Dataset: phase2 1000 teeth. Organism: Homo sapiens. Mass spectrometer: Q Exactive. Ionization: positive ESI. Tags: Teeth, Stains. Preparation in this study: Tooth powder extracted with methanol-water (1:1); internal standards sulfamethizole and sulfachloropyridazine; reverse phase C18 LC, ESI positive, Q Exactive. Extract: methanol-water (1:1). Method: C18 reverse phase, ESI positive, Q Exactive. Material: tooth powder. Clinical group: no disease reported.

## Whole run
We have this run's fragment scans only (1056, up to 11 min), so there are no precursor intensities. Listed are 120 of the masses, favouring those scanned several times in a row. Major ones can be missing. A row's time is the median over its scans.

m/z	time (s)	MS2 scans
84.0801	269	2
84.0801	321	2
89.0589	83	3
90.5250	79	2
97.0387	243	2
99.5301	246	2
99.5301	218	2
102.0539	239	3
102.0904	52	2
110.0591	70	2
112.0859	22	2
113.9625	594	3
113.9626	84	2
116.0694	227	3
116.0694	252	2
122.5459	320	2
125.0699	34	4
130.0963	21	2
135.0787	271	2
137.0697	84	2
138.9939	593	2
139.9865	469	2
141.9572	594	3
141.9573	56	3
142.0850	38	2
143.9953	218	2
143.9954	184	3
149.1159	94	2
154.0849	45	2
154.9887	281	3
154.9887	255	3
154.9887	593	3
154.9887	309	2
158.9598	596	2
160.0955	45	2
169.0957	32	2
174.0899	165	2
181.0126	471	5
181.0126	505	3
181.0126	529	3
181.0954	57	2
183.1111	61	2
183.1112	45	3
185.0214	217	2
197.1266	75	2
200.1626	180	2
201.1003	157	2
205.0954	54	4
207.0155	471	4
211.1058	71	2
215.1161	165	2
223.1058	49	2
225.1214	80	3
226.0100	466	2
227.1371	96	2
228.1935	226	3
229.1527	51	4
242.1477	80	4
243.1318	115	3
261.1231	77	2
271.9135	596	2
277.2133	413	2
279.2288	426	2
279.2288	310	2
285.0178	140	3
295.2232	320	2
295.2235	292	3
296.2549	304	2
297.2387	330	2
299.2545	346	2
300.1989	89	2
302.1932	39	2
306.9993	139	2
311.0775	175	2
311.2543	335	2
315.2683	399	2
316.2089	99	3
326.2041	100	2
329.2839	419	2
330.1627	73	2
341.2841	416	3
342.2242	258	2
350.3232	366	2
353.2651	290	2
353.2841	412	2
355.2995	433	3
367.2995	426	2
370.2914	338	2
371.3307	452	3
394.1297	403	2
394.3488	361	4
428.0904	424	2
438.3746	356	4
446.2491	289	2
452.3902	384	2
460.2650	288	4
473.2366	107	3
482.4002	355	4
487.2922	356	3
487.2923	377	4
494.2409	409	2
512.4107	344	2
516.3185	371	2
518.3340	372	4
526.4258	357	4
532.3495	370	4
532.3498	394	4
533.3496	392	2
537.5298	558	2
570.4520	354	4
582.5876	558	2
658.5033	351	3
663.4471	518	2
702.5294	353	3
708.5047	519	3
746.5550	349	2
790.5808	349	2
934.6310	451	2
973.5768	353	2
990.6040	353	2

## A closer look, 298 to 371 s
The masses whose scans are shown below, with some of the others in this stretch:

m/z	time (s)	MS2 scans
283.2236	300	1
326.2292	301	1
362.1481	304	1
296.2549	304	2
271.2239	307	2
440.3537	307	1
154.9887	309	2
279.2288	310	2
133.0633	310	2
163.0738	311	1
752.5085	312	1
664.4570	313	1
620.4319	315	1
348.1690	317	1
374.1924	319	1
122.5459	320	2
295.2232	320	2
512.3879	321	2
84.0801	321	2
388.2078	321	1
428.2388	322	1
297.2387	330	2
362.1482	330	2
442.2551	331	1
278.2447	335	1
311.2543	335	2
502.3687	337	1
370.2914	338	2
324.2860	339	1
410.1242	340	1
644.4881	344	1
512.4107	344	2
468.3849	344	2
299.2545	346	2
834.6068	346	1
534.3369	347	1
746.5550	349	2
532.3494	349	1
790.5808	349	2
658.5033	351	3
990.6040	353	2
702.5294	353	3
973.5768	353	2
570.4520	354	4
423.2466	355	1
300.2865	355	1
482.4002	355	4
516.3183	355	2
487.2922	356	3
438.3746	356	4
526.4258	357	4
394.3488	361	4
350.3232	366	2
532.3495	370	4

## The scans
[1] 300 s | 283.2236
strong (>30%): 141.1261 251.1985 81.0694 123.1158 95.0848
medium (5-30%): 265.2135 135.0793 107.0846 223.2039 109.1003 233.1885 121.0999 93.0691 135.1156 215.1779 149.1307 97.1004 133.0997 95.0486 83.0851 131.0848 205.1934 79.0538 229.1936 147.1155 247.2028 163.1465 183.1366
The ion is C17H31O3+.
Fragment ions:
265.2135: C17H29O2+ (H2O lost)
251.1985: C16H27O2+ (CH4O lost)
247.2028: C17H27O+ (2 H2O lost)
233.1885: C16H25O+
229.1936: C17H25+ (3 H2O lost)
223.2039: C15H27O+ (C2H4O2 lost)
215.1779: C16H23+
205.1934: C15H25+ (C2H6O3 lost)
183.1366: C11H19O2+
163.1465: C12H19+
149.1307: C11H17+
147.1155: C11H15+
141.1261: C9H17O+
135.1156: C10H15+
135.0793: C9H11O+
133.0997: C10H13+
131.0848: C10H11+
123.1158: C9H15+
121.0999: C9H13+
109.1003: C8H13+
107.0846: C8H11+
97.1004: C7H13+
95.0848: C7H11+
95.0486: C6H7O+
93.0691: C7H9+
83.0851: C6H11+
81.0694: C6H9+
79.0538: C6H7+

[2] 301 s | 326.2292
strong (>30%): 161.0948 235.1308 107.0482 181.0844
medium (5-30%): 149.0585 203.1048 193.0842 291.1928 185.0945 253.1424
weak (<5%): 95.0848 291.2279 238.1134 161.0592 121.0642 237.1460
Likely formula C18H28O4 ([M+NH4]+, ion C18H32NO4+).
Fragment ions:
291.1928: C18H27O3+ (H2O + NH3 lost)
181.0844: C10H13O3+
161.0948: C11H13O+
149.0585: C9H9O2+
107.0482: C7H7O+
95.0848: C7H11+

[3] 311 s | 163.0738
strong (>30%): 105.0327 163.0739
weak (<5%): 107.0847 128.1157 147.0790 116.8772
Likely formula C10H10O2 ([M+H]+, ion C10H11O2+).
Fragment ions:
163.0739: precursor
107.0847: C8H11+ (C2O2 lost)
105.0327: C7H5O+ (C3H6O lost)
Possible structures for C10H10O2 [M+H]+ (probability):
Allyl benzoate, C=CCOC(=O)c1ccccc1 0.34
Benzoylacetone, CC(=O)CC(=O)c1ccccc1 0.09
something else 0.57

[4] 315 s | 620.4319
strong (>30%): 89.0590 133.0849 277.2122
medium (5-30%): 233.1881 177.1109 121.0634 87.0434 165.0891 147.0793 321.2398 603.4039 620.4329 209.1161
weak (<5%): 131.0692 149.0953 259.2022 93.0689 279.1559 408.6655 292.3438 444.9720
Likely formula C32H58O10 ([M+NH4]+, ion C32H62NO10+).
Fragment ions:
620.4329: precursor
603.4039: C32H59O10+ (NH3 lost)
321.2398: C20H33O3+
233.1881: C16H25O+
209.1161: C12H17O3+
177.1109: C8H17O4+
165.0891: C10H13O2+
147.0793: C10H11O+
133.0849: C6H13O3+
131.0692: C6H11O3+
121.0634: C8H9O+
89.0590: C4H9O2+
87.0434: C4H7O2+
Possible structures for C32H58O10 [M+NH4]+ (probability):
Igepal CA, CC(C)(C)CC(C)(C)c1ccc(OCCOCCOCCOCCOCCOCCOCCOCCOCCO)cc1 0.48
CCCCCCCCc1ccc(OCCOCCOCCOCCOCCOCCOCCOCCOCCO)cc1 0.10
something else 0.42

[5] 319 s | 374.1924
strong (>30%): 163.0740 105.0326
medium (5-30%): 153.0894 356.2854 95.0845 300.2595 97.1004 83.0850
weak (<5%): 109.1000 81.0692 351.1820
Likely formula C21H24O5 ([M+NH4]+, ion C21H28NO5+). Class: Benzene and substituted derivatives.
Fragment ions:
163.0740: C10H11O2+
153.0894: C9H13O2+
109.1000: C8H13+
105.0326: C7H5O+
97.1004: C7H13+
95.0845: C7H11+
83.0850: C6H11+
81.0692: C6H9+
Possible structures for C21H24O5 [M+NH4]+ (probability):
CC(COC(C)C(C)OC(=O)c1ccccc1)OC(=O)c1ccccc1 (in silico) 0.16
something else 0.84

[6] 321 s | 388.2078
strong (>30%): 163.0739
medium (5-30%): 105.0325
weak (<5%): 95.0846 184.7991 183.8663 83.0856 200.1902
The ion is C22H30NO5+.
Fragment ions:
163.0739: C10H11O2+
105.0325: C7H5O+

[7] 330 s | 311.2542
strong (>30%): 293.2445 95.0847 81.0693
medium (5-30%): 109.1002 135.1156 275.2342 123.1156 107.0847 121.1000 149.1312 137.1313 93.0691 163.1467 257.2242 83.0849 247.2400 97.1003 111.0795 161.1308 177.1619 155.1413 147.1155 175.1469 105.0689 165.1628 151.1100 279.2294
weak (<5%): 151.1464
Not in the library, but it fragments like FA 18:2;O offset by +14.0157 = +CH2. Formula C19H34O3, [M+H]+. Reads as one more CH2 (methylated form or homolog). The scaffold is a hypothesis.
Fragment ions:
293.2445: C19H33O2+ (H2O lost)
279.2294: C18H31O2+ (CH4O lost)
275.2342: C19H31O+ (2 H2O lost)
257.2242: C19H29+ (3 H2O lost)
247.2400: C18H31+ (CH2O2 + H2O lost)
177.1619: C13H21+
165.1628: C12H21+
163.1467: C12H19+
161.1308: C12H17+
151.1464: C11H19+
151.1100: C10H15O+
149.1312: C11H17+
147.1155: C11H15+
137.1313: C10H17+
135.1156: C10H15+
123.1156: C9H15+
121.1000: C9H13+
111.0795: C7H11O+
109.1002: C8H13+
107.0847: C8H11+
105.0689: C8H9+
97.1003: C7H13+
95.0847: C7H11+
93.0691: C7H9+
83.0849: C6H11+
81.0693: C6H9+

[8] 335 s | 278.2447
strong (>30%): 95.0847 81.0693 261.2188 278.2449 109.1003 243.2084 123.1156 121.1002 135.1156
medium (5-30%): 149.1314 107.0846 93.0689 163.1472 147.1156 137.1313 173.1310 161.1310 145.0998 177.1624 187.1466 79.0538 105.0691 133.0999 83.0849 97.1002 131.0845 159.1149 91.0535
The ion is C18H32NO+.
Fragment ions:
278.2449: precursor
261.2188: C18H29O+ (NH3 lost)
243.2084: C18H27+ (H2O + NH3 lost)
177.1624: C13H21+
163.1472: C12H19+
161.1310: C12H17+
149.1314: C11H17+
147.1156: C11H15+
145.0998: C11H13+
137.1313: C10H17+
135.1156: C10H15+
133.0999: C10H13+
131.0845: C10H11+
123.1156: C9H15+
121.1002: C9H13+
109.1003: C8H13+
107.0846: C8H11+
105.0691: C8H9+
97.1002: C7H13+
95.0847: C7H11+
93.0689: C7H9+
91.0535: C7H7+
83.0849: C6H11+
81.0693: C6H9+
79.0538: C6H7+

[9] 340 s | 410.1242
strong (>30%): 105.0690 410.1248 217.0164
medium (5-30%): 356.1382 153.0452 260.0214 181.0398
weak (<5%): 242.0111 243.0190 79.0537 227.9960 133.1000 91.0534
The ion is C21H26Cl2NO3+.
Fragment ions:
410.1248: precursor
356.1382: C21H23ClNO2+
260.0214: C11H12Cl2NO2+
217.0164: C10H11Cl2O+
181.0398: C10H10ClO+
153.0452: C9H10Cl+
105.0690: C8H9+

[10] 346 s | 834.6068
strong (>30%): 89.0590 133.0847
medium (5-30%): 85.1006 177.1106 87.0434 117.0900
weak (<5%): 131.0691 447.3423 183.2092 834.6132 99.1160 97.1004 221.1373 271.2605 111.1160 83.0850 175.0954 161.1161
Tentatively CCCCCCCCCCCCCOCCOCCOCCOCCOCCOCCOCCOCCOCCOCCOCCOCCOCCOCCO or a related isomer (C41H84O15, [M+NH4]+). Class: Organooxygen compounds.
Fragment ions:
834.6132: precursor
177.1106: C8H17O4+
133.0847: C6H13O3+
131.0691: C6H11O3+
117.0900: C6H13O2+
89.0590: C4H9O2+
87.0434: C4H7O2+
85.1006: C6H13+
Possible structures for C41H84O15 [M+NH4]+ (probability):
CCCCCCCCCCCCCOCCOCCOCCOCCOCCOCCOCCOCCOCCOCCOCCOCCOCCOCCO 0.37
CC(C)CCCCCCCCCCOCCOCCOCCOCCOCCOCCOCCOCCOCCOCCOCCOCCOCCOCCO 0.05
something else 0.58

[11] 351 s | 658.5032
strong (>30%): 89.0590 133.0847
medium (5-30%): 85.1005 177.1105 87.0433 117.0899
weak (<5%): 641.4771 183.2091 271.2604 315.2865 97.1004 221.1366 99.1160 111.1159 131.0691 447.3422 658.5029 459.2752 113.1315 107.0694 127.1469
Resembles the [M+NH4]+ spectrum of Polidocanol (CCCCCCCCCCCCOCCOCCOCCOCCOCCOCCOCCOCCOCCO, m/z 600.4681); the precursor differs by +C3H6O. Likely C33H68O11, observed as [M+NH4]+. Treat the relationship as a lead only.
Fragment ions:
658.5029: precursor
641.4771: C33H69O11+ (NH3 lost)
315.2865: C19H39O3+
271.2604: C17H35O2+
221.1366: C10H21O5+
177.1105: C8H17O4+
133.0847: C6H13O3+
131.0691: C6H11O3+
127.1469: C9H19+
117.0899: C6H13O2+
113.1315: C8H17+
111.1159: C8H15+
107.0694: C4H11O3+
99.1160: C7H15+
97.1004: C7H13+
89.0590: C4H9O2+
87.0433: C4H7O2+
85.1005: C6H13+

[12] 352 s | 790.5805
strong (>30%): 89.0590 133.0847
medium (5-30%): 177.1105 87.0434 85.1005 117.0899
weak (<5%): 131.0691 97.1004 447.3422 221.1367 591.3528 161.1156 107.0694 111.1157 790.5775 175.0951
Likely formula C39H80O14 ([M+NH4]+, ion C39H84NO14+).
Fragment ions:
790.5775: precursor
177.1105: C8H17O4+
133.0847: C6H13O3+
131.0691: C6H11O3+
117.0899: C6H13O2+
89.0590: C4H9O2+
87.0434: C4H7O2+
85.1005: C6H13+
Possible structures for C39H80O14 [M+NH4]+ (probability):
CCCCCCCCCCCCCOCCOCCOCCOCCOCCOCCOCCOCCOCCOCCOCCOCCOCCO 0.45
CC(C)CCCCCCCCCCOCCOCCOCCOCCOCCOCCOCCOCCOCCOCCOCCOCCOCCO 0.05
something else 0.50

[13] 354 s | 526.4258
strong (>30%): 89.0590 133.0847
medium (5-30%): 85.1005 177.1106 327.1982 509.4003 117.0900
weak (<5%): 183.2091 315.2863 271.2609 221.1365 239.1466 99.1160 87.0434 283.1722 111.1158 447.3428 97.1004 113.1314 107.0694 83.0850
Likely formula C27H56O8 ([M+NH4]+, ion C27H60NO8+). Class: Organooxygen compounds.
Fragment ions:
509.4003: C27H57O8+ (NH3 lost)
327.1982: C14H31O8+
183.2091: C13H27+
117.0900: C6H13O2+
85.1005: C6H13+
Possible structures for C27H56O8 [M+NH4]+ (probability):
CCCCCCCCCCCCCOCCOCCOCCOCCOCCOCCOCCO 0.19
CCCCCCCCCCCC(C)OCCOCCOCCOCCOCCOCCOCCO (in silico) 0.10
something else 0.71

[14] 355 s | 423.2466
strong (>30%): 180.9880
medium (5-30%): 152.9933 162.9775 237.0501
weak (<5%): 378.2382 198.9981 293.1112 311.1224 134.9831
Likely dibutyl 2-dibutoxyphosphorylbutanedioate, CCCCOC(=O)CC(C(=O)OCCCC)P(=O)(OCCCC)OCCCC (C20H39O7P, [M+H]+).
Fragment ions:
237.0501: C8H14O6P+
198.9981: C4H8O7P+
180.9880: C4H6O6P+
162.9775: C4H4O5P+
152.9933: C3H6O5P+
Possible structures for C20H39O7P [M+H]+ (probability):
dibutyl 2-dibutoxyphosphorylbutanedioate, CCCCOC(=O)CC(C(=O)OCCCC)P(=O)(OCCCC)OCCCC 0.74
something else 0.26

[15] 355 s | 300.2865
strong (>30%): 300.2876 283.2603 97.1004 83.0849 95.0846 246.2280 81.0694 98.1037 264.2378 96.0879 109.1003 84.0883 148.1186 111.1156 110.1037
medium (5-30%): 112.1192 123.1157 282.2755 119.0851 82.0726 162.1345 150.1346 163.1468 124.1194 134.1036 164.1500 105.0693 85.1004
The ion is C18H38NO2+.
Fragment ions:
300.2876: precursor
283.2603: C18H35O2+ (NH3 lost)
163.1468: C12H19+
123.1157: C9H15+
119.0851: C9H11+
111.1156: C8H15+
109.1003: C8H13+
105.0693: C8H9+
97.1004: C7H13+
95.0846: C7H11+
85.1004: C6H13+
83.0849: C6H11+
81.0694: C6H9+

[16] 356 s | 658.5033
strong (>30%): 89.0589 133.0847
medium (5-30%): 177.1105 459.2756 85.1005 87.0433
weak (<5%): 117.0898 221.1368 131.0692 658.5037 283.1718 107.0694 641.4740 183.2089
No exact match. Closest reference: Polidocanol, CCCCCCCCCCCCOCCOCCOCCOCCOCCOCCOCCOCCOCCO ([M+NH4]+ 600.4681), shifted by +58.0419 (+C3H6O). Likely C33H68O11, observed as [M+NH4]+. The link is tentative.
Fragment ions:
658.5037: precursor
283.1718: C12H27O7+
221.1368: C10H21O5+
177.1105: C8H17O4+
133.0847: C6H13O3+
131.0692: C6H11O3+
117.0898: C6H13O2+
107.0694: C4H11O3+
89.0589: C4H9O2+
87.0433: C4H7O2+
85.1005: C6H13+

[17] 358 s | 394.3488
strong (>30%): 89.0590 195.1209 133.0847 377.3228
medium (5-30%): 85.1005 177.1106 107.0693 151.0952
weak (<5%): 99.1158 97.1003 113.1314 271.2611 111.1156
Likely formula C21H44O5 ([M+NH4]+, ion C21H48NO5+). Class: Organooxygen compounds.
Fragment ions:
377.3228: C21H45O5+ (NH3 lost)
195.1209: C8H19O5+
151.0952: C6H15O4+
107.0693: C4H11O3+
85.1005: C6H13+
Possible structures for C21H44O5 [M+NH4]+ (probability):
2-[2-[2-(2-tridecoxyethoxy)ethoxy]ethoxy]ethanol, CCCCCCCCCCCCCOCCOCCOCCOCCO 0.13
2-[2-[2-(2-tridecan-7-yloxyethoxy)ethoxy]ethoxy]ethanol, CCCCCCC(CCCCCC)OCCOCCOCCOCCO 0.06
CCCCCCCCCCCC(C)OCCOCCOCCOCCO (in silico) 0.04
something else 0.77

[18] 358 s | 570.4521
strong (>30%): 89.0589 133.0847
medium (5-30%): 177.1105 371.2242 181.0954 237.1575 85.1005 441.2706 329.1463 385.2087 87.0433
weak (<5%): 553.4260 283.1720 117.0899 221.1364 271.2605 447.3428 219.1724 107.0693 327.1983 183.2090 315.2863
Likely formula C29H60O9 ([M+NH4]+, ion C29H64NO9+). Class: Organooxygen compounds.
Fragment ions:
553.4260: C29H61O9+ (NH3 lost)
371.2242: C16H35O9+
177.1105: C8H17O4+
133.0847: C6H13O3+
89.0589: C4H9O2+
87.0433: C4H7O2+
85.1005: C6H13+
Possible structures for C29H60O9 [M+NH4]+ (probability):
CCCCCCCCCCCC(C)OCCOCCOCCOCCOCCOCCOCCOCCO 0.26
CCCCCCCCCCCCCOCCOCCOCCOCCOCCOCCOCCOCCO 0.14
CCCCCCCCCCC(CC)OCCOCCOCCOCCOCCOCCOCCOCCO (in silico) 0.04
CCCCCCC(CCCCCC)OCCOCCOCCOCCOCCOCCOCCOCCO (in silico) 0.03
something else 0.53

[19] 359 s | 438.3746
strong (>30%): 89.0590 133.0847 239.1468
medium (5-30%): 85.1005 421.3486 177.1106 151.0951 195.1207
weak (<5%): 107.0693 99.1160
Likely formula C23H48O6 ([M+NH4]+, ion C23H52NO6+). Class: Organooxygen compounds.
Fragment ions:
421.3486: C23H49O6+ (NH3 lost)
239.1468: C10H23O6+
195.1207: C8H19O5+
151.0951: C6H15O4+
85.1005: C6H13+

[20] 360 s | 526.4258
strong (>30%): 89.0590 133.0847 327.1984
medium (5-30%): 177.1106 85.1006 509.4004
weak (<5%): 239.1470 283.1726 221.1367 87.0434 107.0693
Likely formula C27H56O8 ([M+NH4]+, ion C27H60NO8+). Class: Organooxygen compounds.
Fragment ions:
509.4004: C27H57O8+ (NH3 lost)
327.1984: C14H31O8+
239.1470: C10H23O6+
85.1006: C6H13+
Possible structures for C27H56O8 [M+NH4]+ (probability):
CCCCCCCCCCCCCOCCOCCOCCOCCOCCOCCOCCO 0.19
CCCCCCCCCCCC(C)OCCOCCOCCOCCOCCOCCOCCO (in silico) 0.10
something else 0.71

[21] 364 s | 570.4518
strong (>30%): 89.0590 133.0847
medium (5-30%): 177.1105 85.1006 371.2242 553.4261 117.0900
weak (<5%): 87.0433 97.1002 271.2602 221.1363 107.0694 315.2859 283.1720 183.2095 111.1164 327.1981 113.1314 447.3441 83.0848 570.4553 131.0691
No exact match. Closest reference: Polidocanol, CCCCCCCCCCCCOCCOCCOCCOCCOCCOCCOCCOCCOCCO ([M+NH4]+ 600.4681), shifted by -30.0106 (-CH2O). Formula C29H60O9, [M+NH4]+. The scaffold is a hypothesis.
Fragment ions:
570.4553: precursor
553.4261: C29H61O9+ (NH3 lost)
327.1981: C14H31O8+
283.1720: C12H27O7+
271.2602: C17H35O2+
221.1363: C10H21O5+
183.2095: C13H27+
177.1105: C8H17O4+
133.0847: C6H13O3+
131.0691: C6H11O3+
117.0900: C6H13O2+
113.1314: C8H17+
111.1164: C8H15+
107.0694: C4H11O3+
97.1002: C7H13+
89.0590: C4H9O2+
87.0433: C4H7O2+
85.1006: C6H13+
83.0848: C6H11+

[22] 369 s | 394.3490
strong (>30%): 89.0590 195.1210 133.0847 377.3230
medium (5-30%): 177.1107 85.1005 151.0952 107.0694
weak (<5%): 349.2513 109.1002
Likely formula C21H44O5 ([M+NH4]+, ion C21H48NO5+). Class: Organooxygen compounds.
Fragment ions:
377.3230: C21H45O5+ (NH3 lost)
195.1210: C8H19O5+
151.0952: C6H15O4+
107.0694: C4H11O3+
85.1005: C6H13+
Possible structures for C21H44O5 [M+NH4]+ (probability):
2-[2-[2-(2-tridecoxyethoxy)ethoxy]ethoxy]ethanol, CCCCCCCCCCCCCOCCOCCOCCOCCO 0.13
2-[2-[2-(2-tridecan-7-yloxyethoxy)ethoxy]ethoxy]ethanol, CCCCCCC(CCCCCC)OCCOCCOCCOCCO 0.06
CCCCCCCCCCCC(C)OCCOCCOCCOCCO (in silico) 0.04
something else 0.77

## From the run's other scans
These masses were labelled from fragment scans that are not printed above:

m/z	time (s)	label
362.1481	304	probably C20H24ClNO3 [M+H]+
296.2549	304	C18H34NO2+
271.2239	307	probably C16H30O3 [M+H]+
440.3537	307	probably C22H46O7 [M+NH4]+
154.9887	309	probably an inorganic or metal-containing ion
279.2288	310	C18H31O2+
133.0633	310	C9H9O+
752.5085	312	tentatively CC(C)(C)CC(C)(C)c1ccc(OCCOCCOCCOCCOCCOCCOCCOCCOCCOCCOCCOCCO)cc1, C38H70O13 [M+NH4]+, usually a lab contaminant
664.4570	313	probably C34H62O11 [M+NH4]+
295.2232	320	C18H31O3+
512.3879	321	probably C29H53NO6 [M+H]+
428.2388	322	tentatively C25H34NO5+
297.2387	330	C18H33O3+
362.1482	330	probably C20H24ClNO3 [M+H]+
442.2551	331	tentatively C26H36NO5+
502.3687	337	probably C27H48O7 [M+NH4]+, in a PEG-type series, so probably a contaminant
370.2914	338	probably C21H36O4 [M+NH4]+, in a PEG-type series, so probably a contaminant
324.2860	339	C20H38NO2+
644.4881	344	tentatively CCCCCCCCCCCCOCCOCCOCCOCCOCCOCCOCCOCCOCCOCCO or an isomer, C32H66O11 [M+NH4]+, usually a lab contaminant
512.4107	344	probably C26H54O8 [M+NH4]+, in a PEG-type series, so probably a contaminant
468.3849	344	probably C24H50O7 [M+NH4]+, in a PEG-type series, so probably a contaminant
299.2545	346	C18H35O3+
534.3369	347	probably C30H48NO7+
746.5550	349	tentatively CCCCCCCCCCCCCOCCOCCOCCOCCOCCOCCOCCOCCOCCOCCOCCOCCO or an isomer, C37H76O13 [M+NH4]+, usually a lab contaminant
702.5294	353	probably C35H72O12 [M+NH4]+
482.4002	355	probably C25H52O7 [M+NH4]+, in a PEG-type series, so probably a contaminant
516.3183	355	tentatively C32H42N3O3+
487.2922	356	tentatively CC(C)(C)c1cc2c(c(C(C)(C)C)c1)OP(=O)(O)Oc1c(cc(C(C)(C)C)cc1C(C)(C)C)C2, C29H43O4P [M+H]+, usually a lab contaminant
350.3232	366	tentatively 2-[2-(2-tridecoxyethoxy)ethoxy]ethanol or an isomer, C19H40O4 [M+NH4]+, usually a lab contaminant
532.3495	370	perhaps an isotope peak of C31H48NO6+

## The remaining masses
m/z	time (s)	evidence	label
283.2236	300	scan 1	C17H31O3+
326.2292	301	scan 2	probably C18H28O4 [M+NH4]+
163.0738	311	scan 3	probably C10H10O2 [M+H]+
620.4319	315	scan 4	probably C32H58O10 [M+NH4]+
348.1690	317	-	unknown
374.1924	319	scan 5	probably C21H24O5 [M+NH4]+
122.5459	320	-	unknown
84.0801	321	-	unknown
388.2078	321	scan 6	C22H30NO5+
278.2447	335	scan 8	C18H32NO+
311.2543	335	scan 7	probably C19H34O3 [M+H]+
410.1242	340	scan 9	C21H26Cl2NO3+
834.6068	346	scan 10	tentatively CCCCCCCCCCCCCOCCOCCOCCOCCOCCOCCOCCOCCOCCOCCOCCOCCOCCOCCO or an isomer, C41H84O15 [M+NH4]+, usually a lab contaminant
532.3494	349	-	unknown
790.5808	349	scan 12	probably C39H80O14 [M+NH4]+
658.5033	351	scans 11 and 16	probably C33H68O11 [M+NH4]+
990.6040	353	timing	probably [2M+NH4]+ of the molecule that gives 487.2922 (C29H43O4P), usually a lab contaminant
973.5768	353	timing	probably [2M+H]+ of the molecule that gives 487.2922 (C29H43O4P), usually a lab contaminant
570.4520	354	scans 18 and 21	probably C29H60O9 [M+NH4]+, in a PEG-type series, so probably a contaminant
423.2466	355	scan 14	likely dibutyl 2-dibutoxyphosphorylbutanedioate, C20H39O7P [M+H]+, usually a lab contaminant
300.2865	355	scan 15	C18H38NO2+
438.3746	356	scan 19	probably C23H48O6 [M+NH4]+, in a PEG-type series, so probably a contaminant
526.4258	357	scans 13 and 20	probably C27H56O8 [M+NH4]+, in a PEG-type series, so probably a contaminant
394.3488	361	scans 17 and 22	probably C21H44O5 [M+NH4]+, in a PEG-type series, so probably a contaminant

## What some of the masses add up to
- At 356 s, 3 masses probably come from one molecule, tentatively CC(C)(C)c1cc2c(c(C(C)(C)C)c1)OP(=O)(O)Oc1c(cc(C(C)(C)C)cc1C(C)(C)C)C2 (C29H43O4P), usually a lab contaminant: 487.2922 [M+H]+, 973.5768 [2M+H]+ and 990.6040 [2M+NH4]+.